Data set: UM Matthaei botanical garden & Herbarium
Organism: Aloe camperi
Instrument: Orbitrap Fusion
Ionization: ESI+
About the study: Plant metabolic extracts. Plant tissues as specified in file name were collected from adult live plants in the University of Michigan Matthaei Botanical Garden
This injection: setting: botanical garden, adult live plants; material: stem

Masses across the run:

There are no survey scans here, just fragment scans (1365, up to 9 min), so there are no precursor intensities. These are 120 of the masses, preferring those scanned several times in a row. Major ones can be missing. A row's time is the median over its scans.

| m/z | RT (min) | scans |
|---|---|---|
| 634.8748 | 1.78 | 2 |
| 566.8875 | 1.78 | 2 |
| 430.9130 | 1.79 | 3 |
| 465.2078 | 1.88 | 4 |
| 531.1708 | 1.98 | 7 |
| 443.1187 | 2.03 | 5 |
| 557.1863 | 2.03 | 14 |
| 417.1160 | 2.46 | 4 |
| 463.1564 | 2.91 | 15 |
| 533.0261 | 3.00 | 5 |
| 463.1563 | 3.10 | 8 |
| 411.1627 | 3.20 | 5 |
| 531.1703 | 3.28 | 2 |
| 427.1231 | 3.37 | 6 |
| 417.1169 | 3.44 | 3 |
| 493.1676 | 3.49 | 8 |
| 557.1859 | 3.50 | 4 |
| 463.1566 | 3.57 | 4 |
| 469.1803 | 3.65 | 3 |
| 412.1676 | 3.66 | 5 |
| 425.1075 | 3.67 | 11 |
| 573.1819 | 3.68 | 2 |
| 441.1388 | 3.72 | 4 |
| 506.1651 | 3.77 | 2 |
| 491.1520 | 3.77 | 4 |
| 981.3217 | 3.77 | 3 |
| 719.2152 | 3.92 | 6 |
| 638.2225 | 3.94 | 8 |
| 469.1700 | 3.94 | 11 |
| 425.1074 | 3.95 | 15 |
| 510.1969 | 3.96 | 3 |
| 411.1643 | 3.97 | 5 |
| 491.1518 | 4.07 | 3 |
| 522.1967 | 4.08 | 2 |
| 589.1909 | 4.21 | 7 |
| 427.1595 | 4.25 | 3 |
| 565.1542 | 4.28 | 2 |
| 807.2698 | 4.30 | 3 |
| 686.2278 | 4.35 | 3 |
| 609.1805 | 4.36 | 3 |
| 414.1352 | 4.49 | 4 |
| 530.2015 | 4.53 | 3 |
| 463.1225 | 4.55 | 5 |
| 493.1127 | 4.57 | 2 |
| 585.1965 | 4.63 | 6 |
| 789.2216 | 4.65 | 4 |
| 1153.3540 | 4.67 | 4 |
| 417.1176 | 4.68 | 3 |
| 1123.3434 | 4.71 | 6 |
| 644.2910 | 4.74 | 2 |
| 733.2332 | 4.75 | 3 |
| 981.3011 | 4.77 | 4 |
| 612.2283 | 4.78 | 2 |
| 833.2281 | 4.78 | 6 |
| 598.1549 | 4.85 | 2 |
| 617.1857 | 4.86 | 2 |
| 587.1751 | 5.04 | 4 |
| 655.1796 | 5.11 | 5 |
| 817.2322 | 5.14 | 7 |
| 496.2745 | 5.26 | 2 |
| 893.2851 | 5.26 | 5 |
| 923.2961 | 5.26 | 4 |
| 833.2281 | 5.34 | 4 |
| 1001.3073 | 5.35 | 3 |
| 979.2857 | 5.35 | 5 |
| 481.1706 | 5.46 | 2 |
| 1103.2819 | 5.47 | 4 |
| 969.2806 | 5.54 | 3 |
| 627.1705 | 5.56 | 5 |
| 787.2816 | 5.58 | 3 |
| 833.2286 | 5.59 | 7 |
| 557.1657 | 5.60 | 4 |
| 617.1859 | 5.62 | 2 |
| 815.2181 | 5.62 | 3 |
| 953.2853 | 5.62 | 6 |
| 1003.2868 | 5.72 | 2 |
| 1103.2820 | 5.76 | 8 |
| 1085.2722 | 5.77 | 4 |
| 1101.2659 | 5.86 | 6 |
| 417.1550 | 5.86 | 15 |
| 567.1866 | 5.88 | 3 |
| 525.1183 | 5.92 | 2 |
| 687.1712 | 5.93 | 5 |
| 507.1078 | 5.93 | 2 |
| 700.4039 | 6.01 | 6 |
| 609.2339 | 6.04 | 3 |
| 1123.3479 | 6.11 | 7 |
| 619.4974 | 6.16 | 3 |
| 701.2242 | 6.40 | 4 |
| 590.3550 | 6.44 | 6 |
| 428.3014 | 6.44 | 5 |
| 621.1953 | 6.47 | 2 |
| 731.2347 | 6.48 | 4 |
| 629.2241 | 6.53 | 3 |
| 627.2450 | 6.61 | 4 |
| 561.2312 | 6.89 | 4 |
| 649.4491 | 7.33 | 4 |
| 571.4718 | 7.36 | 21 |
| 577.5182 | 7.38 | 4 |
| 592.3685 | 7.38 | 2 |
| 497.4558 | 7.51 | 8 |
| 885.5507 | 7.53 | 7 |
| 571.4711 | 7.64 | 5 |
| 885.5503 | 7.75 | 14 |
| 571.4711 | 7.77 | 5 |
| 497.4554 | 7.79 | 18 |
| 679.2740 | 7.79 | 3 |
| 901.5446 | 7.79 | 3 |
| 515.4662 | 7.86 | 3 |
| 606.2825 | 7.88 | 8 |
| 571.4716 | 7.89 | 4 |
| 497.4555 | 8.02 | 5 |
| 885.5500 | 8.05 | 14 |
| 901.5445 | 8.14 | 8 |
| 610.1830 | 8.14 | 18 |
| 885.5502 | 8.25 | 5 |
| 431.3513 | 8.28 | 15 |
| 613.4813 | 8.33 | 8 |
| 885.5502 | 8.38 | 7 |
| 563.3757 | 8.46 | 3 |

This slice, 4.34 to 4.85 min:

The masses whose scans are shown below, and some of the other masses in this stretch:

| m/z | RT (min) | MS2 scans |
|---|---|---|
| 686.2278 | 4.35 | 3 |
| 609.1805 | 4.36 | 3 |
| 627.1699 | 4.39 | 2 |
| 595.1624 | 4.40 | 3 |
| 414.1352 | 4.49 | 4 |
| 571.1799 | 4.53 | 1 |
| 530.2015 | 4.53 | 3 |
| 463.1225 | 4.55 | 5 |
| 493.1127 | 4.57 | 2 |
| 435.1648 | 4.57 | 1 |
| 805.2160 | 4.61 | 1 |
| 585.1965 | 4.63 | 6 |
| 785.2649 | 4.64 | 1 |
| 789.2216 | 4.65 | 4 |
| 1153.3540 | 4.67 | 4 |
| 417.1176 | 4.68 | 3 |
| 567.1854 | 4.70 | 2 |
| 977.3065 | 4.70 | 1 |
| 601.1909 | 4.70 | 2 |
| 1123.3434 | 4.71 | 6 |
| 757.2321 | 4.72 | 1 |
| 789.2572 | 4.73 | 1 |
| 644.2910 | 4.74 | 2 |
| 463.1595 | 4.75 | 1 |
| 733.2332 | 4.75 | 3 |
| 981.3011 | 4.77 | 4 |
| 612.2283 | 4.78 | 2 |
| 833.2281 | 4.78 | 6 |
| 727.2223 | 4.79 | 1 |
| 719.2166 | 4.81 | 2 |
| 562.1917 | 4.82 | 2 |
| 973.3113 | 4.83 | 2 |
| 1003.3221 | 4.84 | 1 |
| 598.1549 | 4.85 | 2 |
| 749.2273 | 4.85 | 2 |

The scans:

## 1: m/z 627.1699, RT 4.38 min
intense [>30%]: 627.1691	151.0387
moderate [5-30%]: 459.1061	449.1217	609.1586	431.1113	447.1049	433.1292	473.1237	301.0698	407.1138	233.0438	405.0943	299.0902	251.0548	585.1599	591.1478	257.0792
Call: Losses from the precursor: H2O to 609.1586, 2 H2O to 591.1478, C2H2O to 585.1599, C6H12O6 to 447.1049. Tentative formulas, best first: C29H32NaO14+ 0.19.

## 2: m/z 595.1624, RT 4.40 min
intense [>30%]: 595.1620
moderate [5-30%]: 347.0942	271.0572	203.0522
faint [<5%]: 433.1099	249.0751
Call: C25H32NaO15+; most likely C25H32O15 as [M+Na]+. No structure assigned. Estimated probability 0.98.
Peaks:
  595.1620 = precursor
  433.1099 = C19H22NaO10+
  347.0942 = C12H20NaO10+
  271.0572 = C13H12NaO5+
  249.0751 = C13H13O5+
  203.0522 = C6H12NaO6+

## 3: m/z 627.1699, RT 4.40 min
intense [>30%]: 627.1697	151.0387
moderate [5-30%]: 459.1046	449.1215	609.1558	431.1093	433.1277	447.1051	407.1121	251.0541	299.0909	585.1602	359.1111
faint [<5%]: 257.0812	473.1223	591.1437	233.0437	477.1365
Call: Losses from the precursor: C2H2O to 585.1602, C6H12O6 to 447.1051. Tentative formulas, best first: C29H32NaO14+ 0.59. Top candidate: [M+Na]+ of C29H32O14. Under C29H32NaO14+: assigned ions: 609.1558 C29H30NaO13+, 477.1365 C21H26NaO11+, 459.1046 C24H20NaO8+, 447.1051 C23H20NaO8+, 431.1093 C23H20NaO7+, 257.0812 C15H13O4+, 233.0437 C12H9O5+, 151.0387 C8H7O3+.

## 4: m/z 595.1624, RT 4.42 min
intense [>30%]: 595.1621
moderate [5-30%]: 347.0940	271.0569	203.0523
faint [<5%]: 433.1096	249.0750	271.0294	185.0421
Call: C25H32NaO15+; most likely C25H32O15 as [M+Na]+. No structure assigned. Estimated probability 0.98.
Peaks:
  595.1621 = precursor
  433.1096 = C19H22NaO10+
  347.0940 = C12H20NaO10+
  271.0569 = C13H12NaO5+
  271.0294 = C7H11O11+
  249.0750 = C13H13O5+
  203.0523 = C6H12NaO6+
  185.0421 = C6H10NaO5+

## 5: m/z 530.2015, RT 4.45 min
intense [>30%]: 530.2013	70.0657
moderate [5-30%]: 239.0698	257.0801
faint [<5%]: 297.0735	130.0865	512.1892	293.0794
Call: C27H32NO10+; most likely C27H31NO10 as [M+H]+. No structure assigned. Estimated probability 0.82.
Peaks:
  530.2013 = precursor
  257.0801 = C15H13O4+
  239.0698 = C15H11O3+
  70.0657 = C4H8N+

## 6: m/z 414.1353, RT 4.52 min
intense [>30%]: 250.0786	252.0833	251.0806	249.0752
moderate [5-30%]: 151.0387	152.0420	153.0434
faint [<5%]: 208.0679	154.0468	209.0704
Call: Losses from the precursor: C6H10O5 to 252.0833. Tentative formulas, best first: C22H21FNO6+ 0.61. Under C22H21FNO6+: assigned product ions: 252.0833 C16H11FNO+, 249.0752 C13H13O5+, 151.0387 C8H7O3+.

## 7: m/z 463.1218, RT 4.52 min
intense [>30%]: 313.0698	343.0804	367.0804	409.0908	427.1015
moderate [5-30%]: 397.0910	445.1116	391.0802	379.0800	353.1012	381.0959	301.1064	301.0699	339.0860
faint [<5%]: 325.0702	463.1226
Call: Ion formula C22H23O11+; adduct and structure open. Estimated probability 1.00. Class: Flavonoids.
Peaks:
  463.1226 = precursor
  445.1116 = C22H21O10+ (loss of H2O)
  427.1015 = C22H19O9+ (loss of 2 H2O)
  409.0908 = C22H17O8+ (loss of 3 H2O)
  397.0910 = C21H17O8+
  391.0802 = C22H15O7+
  381.0959 = C21H17O7+
  379.0800 = C21H15O7+
  367.0804 = C20H15O7+
  353.1012 = C20H17O6+
  343.0804 = C18H15O7+
  339.0860 = C19H15O6+
  325.0702 = C18H13O6+
  313.0698 = C17H13O6+
  301.1064 = C17H17O5+
  301.0699 = C16H13O6+

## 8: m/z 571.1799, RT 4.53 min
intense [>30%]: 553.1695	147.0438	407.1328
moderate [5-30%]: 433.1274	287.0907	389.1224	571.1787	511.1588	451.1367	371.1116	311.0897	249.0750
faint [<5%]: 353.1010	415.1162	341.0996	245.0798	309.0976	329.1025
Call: Losses from the precursor: H2O to 553.1695. Tentative formulas, best first: C27H32NaO12+ 0.57. Top candidate: [M+Na]+ of C27H32O12. Under C27H32NaO12+: assigned ions: 553.1695 C27H30NaO11+, 451.1367 C23H24NaO8+, 415.1162 C25H19O6+, 311.0897 C16H16NaO5+, 249.0750 C13H13O5+, 147.0438 C9H7O2+.

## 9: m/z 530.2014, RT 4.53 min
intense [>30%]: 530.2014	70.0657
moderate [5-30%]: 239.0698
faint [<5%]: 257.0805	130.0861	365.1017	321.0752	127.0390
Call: Ion formula C27H32NO10+; adduct and structure open. Estimated probability 0.92.
Peaks:
  530.2014 = precursor
  257.0805 = C15H13O4+
  239.0698 = C15H11O3+
  70.0657 = C4H8N+

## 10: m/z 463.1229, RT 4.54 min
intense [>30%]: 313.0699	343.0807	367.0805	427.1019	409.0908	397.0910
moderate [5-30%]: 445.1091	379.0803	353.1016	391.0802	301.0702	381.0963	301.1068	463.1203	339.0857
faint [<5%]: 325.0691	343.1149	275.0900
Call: Ion formula C22H23O11+; adduct and structure open. Estimated probability 1.00.
Peaks:
  463.1203 = precursor
  427.1019 = C22H19O9+ (loss of 2 H2O)
  409.0908 = C22H17O8+ (loss of 3 H2O)
  397.0910 = C21H17O8+
  391.0802 = C22H15O7+
  381.0963 = C21H17O7+
  379.0803 = C21H15O7+
  367.0805 = C20H15O7+
  353.1016 = C20H17O6+
  343.0807 = C18H15O7+
  339.0857 = C19H15O6+
  313.0699 = C17H13O6+
  301.1068 = C17H17O5+
  301.0702 = C16H13O6+

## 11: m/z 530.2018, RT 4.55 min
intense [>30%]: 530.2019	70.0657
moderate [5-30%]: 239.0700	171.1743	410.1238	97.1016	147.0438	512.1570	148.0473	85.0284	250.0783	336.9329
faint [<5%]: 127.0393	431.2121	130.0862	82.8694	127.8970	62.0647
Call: C27H32NO10+; most likely C27H31NO10 as [M+H]+. No structure assigned. A better scan would help confirm this. Estimated probability 0.76.
Peaks:
  530.2019 = precursor
  410.1238 = C22H20NO7+
  239.0700 = C15H11O3+
  171.1743 = C11H23O+
  147.0438 = C9H7O2+
  130.0862 = C6H12NO2+
  127.0393 = C6H7O3+
  97.1016 = C7H13+
  85.0284 = C4H5O2+
  70.0657 = C4H8N+

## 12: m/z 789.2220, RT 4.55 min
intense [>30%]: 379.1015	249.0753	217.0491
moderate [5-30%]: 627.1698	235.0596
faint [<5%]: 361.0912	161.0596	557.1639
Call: Best ion formula, uncertain: C37H41O19+. A better scan would help confirm this. Estimated probability 0.62.
Peaks:
  627.1698 = C31H31O14+
  379.1015 = C18H19O9+
  361.0912 = C18H17O8+
  249.0753 = C13H13O5+
  235.0596 = C12H11O5+
  217.0491 = C12H9O4+

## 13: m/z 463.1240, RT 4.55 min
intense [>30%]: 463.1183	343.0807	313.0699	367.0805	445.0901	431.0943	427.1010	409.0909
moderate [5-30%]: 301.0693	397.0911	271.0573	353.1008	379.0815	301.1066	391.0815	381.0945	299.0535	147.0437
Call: C22H22O11, [M+H]+: Swertiajaponin or an isomer (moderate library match). COc1cc2oc(-c3ccc(O)c(O)c3)cc(=O)c2c(O)c1C1OC(CO)C(O)C(O)C1O The isomer Isoscoparin (COc1cc(-c2cc(=O)c3c(O)c(C4OC(CO)C(O)C(O)C4O)c(O)cc3o2)ccc1O) fits about as well.
Peaks:
  427.1010 = C22H19O9+ (loss of 2 H2O)
  409.0909 = C22H17O8+ (loss of 3 H2O)
  397.0911 = C21H17O8+
  391.0815 = C22H15O7+
  379.0815 = C21H15O7+
  367.0805 = C20H15O7+
  353.1008 = C20H17O6+
  343.0807 = C18H15O7+
  313.0699 = C17H13O6+

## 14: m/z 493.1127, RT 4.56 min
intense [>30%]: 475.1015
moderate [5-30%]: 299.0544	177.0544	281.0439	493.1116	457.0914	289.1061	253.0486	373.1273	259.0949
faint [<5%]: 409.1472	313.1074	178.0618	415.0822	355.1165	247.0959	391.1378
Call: C26H21O10+; most likely C26H20O10 as [M+H]+. No structure assigned. Estimated probability 0.88.
Peaks:
  493.1116 = precursor
  475.1015 = C26H19O9+ (loss of H2O)
  457.0914 = C26H17O8+ (loss of 2 H2O)
  299.0544 = C16H11O6+
  281.0439 = C16H9O5+
  253.0486 = C15H9O4+
  177.0544 = C10H9O3+

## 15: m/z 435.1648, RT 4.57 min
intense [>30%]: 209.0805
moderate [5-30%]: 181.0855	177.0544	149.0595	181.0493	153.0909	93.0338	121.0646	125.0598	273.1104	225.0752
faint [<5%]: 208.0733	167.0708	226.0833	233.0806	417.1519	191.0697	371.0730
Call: C22H27O9+; most likely C22H26O9 as [M+H]+. No structure assigned. Estimated probability 0.78.
Peaks:
  225.0752 = C11H13O5+
  209.0805 = C11H13O4+
  181.0855 = C10H13O3+
  181.0493 = C9H9O4+
  177.0544 = C10H9O3+
  153.0909 = C9H13O2+
  149.0595 = C9H9O2+
  125.0598 = C7H9O2+
  121.0646 = C8H9O+
  93.0338 = C6H5O+

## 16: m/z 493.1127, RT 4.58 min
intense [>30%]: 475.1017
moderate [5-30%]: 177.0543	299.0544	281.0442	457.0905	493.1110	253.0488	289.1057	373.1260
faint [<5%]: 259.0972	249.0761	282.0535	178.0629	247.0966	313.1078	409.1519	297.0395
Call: C26H21O10+; most likely C26H20O10 as [M+H]+. No structure assigned. Estimated probability 0.88.
Peaks:
  493.1110 = precursor
  475.1017 = C26H19O9+ (loss of H2O)
  457.0905 = C26H17O8+ (loss of 2 H2O)
  299.0544 = C16H11O6+
  281.0442 = C16H9O5+
  259.0972 = C15H15O4+
  253.0488 = C15H9O4+
  177.0543 = C10H9O3+

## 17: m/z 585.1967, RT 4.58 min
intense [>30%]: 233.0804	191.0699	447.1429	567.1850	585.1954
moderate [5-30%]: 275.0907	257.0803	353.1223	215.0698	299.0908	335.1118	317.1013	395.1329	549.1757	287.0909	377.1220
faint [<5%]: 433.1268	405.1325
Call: C30H33O12+; most likely C30H32O12 as [M+H]+. No structure assigned. Estimated probability 0.95.
Peaks:
  585.1954 = precursor
  567.1850 = C30H31O11+ (loss of H2O)
  549.1757 = C30H29O10+ (loss of 2 H2O)
  447.1429 = C26H23O7+
  433.1268 = C25H21O7+
  405.1325 = C24H21O6+
  395.1329 = C19H23O9+
  377.1220 = C19H21O8+
  353.1223 = C17H21O8+
  335.1118 = C17H19O7+
  317.1013 = C17H17O6+
  299.0908 = C17H15O5+
  287.0909 = C16H15O5+
  275.0907 = C15H15O5+
  257.0803 = C15H13O4+
  233.0804 = C13H13O4+
  215.0698 = C13H11O3+
  191.0699 = C11H11O3+

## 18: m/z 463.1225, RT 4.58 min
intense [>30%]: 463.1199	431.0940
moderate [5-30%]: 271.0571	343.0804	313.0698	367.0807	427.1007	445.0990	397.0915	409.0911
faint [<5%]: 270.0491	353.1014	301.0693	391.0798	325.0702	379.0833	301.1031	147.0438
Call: Losses from the precursor: 2 H2O to 427.1007. Tentative formulas, best first: C20H24NaO11+ 0.09.

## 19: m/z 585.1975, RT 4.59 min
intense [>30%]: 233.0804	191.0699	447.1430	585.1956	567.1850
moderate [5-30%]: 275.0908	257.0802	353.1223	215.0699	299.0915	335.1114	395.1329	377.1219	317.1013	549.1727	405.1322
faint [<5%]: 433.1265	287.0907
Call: C30H33O12+; most likely C30H32O12 as [M+H]+. No structure assigned. Estimated probability 0.95.
Peaks:
  585.1956 = precursor
  567.1850 = C30H31O11+ (loss of H2O)
  447.1430 = C26H23O7+
  433.1265 = C25H21O7+
  405.1322 = C24H21O6+
  395.1329 = C19H23O9+
  377.1219 = C19H21O8+
  353.1223 = C17H21O8+
  335.1114 = C17H19O7+
  317.1013 = C17H17O6+
  299.0915 = C17H15O5+
  287.0907 = C16H15O5+
  275.0908 = C15H15O5+
  257.0802 = C15H13O4+
  233.0804 = C13H13O4+
  215.0699 = C13H11O3+
  191.0699 = C11H11O3+

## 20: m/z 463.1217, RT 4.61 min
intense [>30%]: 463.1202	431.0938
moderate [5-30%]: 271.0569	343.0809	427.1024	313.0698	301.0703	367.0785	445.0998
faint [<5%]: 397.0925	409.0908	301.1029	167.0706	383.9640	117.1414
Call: Losses from the precursor: 2 H2O to 427.1024, C6H10O5 to 301.0703. Tentative formulas, best first: C20H24NaO11+ 0.68. Top candidate: [M+Na]+ of C20H24O11. Under C20H24NaO11+: assigned product ions: 431.0938 C19H20NaO10+, 301.0703 C16H13O6+, 271.0569 C13H12NaO5+, 167.0706 C9H11O3+.

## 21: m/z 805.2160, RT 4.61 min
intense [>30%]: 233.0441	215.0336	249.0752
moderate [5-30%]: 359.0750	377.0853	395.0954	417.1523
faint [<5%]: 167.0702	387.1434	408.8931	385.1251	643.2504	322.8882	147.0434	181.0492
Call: Best ion formula, uncertain: C37H41O20+. Estimated probability 0.57.
Peaks:
  377.0853 = C18H17O9+
  359.0750 = C18H15O8+
  249.0752 = C13H13O5+
  233.0441 = C12H9O5+
  215.0336 = C12H7O4+

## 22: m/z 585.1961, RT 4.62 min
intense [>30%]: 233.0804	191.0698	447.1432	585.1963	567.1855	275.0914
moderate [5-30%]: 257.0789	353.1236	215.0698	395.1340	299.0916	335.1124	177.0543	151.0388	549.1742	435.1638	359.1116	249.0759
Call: Ion formula C30H33O12+; adduct and structure open. Estimated probability 0.98.
Peaks:
  585.1963 = precursor
  567.1855 = C30H31O11+ (loss of H2O)
  549.1742 = C30H29O10+ (loss of 2 H2O)
  447.1432 = C26H23O7+
  435.1638 = C22H27O9+
  395.1340 = C19H23O9+
  359.1116 = C19H19O7+
  353.1236 = C17H21O8+
  335.1124 = C17H19O7+
  299.0916 = C17H15O5+
  275.0914 = C15H15O5+
  249.0759 = C13H13O5+
  233.0804 = C13H13O4+
  215.0698 = C13H11O3+
  191.0698 = C11H11O3+
  177.0543 = C10H9O3+
  151.0388 = C8H7O3+

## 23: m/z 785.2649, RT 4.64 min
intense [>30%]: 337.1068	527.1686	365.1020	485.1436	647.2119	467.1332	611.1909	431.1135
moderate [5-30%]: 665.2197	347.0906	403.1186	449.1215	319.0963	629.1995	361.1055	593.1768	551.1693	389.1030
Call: Best ion formula, uncertain: C39H45O17+. Estimated probability 0.60.
Peaks:
  647.2119 = C35H35O12+
  527.1686 = C31H27O8+
  485.1436 = C25H25O10+
  467.1332 = C25H23O9+
  449.1215 = C25H21O8+
  431.1135 = C25H19O7+
  403.1186 = C24H19O6+
  389.1030 = C23H17O6+
  365.1020 = C21H17O6+
  361.1055 = C22H17O5+
  347.0906 = C21H15O5+
  337.1068 = C20H17O5+
  319.0963 = C20H15O4+

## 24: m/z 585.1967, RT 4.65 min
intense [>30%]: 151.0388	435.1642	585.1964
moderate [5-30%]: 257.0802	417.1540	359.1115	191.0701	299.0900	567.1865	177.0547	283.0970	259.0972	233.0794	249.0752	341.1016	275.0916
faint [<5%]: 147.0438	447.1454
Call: Best ion formula, uncertain: C30H33O12+. Estimated probability 0.77.
Peaks:
  585.1964 = precursor
  567.1865 = C30H31O11+ (loss of H2O)
  447.1454 = C26H23O7+
  435.1642 = C22H27O9+
  417.1540 = C22H25O8+
  359.1115 = C19H19O7+
  341.1016 = C19H17O6+
  283.0970 = C17H15O4+
  275.0916 = C15H15O5+
  259.0972 = C15H15O4+
  257.0802 = C15H13O4+
  249.0752 = C13H13O5+
  191.0701 = C11H11O3+
  177.0547 = C10H9O3+
  151.0388 = C8H7O3+
  147.0438 = C9H7O2+

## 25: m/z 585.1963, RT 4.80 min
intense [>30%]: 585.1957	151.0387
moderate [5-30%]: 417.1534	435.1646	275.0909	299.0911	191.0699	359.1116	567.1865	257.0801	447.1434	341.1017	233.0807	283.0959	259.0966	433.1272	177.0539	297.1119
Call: Best ion formula, uncertain: C30H33O12+. Estimated probability 0.77.
Peaks:
  585.1957 = precursor
  567.1865 = C30H31O11+ (loss of H2O)
  447.1434 = C26H23O7+
  435.1646 = C22H27O9+
  433.1272 = C25H21O7+
  417.1534 = C22H25O8+
  359.1116 = C19H19O7+
  341.1017 = C19H17O6+
  299.0911 = C17H15O5+
  297.1119 = C18H17O4+
  283.0959 = C17H15O4+
  275.0909 = C15H15O5+
  259.0966 = C15H15O4+
  257.0801 = C15H13O4+
  233.0807 = C13H13O4+
  191.0699 = C11H11O3+
  177.0539 = C10H9O3+
  151.0387 = C8H7O3+

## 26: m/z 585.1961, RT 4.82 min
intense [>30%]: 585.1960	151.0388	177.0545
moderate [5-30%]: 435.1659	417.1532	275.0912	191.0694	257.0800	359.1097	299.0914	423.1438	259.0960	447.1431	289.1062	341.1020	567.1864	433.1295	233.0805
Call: Best ion formula, uncertain: C30H33O12+. Estimated probability 0.77.
Peaks:
  585.1960 = precursor
  567.1864 = C30H31O11+ (loss of H2O)
  447.1431 = C26H23O7+
  435.1659 = C22H27O9+
  433.1295 = C25H21O7+
  423.1438 = C24H23O7+
  417.1532 = C22H25O8+
  341.1020 = C19H17O6+
  299.0914 = C17H15O5+
  289.1062 = C16H17O5+
  275.0912 = C15H15O5+
  259.0960 = C15H15O4+
  257.0800 = C15H13O4+
  233.0805 = C13H13O4+
  177.0545 = C10H9O3+
  151.0388 = C8H7O3+

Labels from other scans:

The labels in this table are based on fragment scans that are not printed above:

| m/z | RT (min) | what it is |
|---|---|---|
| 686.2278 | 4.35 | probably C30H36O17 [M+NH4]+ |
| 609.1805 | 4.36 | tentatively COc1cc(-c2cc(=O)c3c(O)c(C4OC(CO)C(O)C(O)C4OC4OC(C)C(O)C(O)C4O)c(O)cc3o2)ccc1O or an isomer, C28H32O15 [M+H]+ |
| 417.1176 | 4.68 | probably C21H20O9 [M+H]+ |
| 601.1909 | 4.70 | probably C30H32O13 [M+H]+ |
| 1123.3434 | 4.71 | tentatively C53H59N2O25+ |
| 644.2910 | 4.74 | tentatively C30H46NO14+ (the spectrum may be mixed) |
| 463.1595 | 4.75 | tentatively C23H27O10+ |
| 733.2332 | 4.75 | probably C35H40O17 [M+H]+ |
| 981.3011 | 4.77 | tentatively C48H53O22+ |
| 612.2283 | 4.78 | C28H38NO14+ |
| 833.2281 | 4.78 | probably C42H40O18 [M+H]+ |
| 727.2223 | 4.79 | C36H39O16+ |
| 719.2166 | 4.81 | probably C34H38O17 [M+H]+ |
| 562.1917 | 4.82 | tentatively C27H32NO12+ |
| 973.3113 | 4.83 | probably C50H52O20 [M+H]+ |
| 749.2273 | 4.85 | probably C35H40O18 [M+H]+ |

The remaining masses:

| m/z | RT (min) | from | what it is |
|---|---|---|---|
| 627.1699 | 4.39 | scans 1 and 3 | unknown |
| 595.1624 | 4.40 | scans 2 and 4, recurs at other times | probably C25H32O15 [M+Na]+ (perhaps background, or a peak's tail) |
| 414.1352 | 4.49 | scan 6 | unknown |
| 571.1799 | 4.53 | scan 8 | unknown |
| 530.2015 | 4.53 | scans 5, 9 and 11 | probably C27H31NO10 [M+H]+ |
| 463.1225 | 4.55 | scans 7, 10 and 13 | tentatively Swertiajaponin or an isomer, C22H22O11 [M+H]+ |
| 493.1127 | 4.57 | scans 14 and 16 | probably C26H20O10 [M+H]+ |
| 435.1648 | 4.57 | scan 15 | probably C22H26O9 [M+H]+ |
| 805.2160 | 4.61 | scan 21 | tentatively C37H41O20+ |
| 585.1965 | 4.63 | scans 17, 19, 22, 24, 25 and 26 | probably C30H32O12 [M+H]+ |
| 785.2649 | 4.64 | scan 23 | tentatively C39H45O17+ |
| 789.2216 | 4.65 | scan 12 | tentatively C37H41O19+ |
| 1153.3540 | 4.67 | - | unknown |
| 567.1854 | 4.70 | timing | probably [M+H-H2O]+ of the molecule that gives 585.1965 (C30H32O12) |
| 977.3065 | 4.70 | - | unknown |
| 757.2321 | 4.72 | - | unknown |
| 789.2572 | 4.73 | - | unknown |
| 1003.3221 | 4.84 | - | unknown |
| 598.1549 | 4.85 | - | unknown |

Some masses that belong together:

- At 4.63 min, 2 masses probably come from one molecule, C30H32O12: 585.1965 [M+H]+ and 567.1854 [M+H-H2O]+.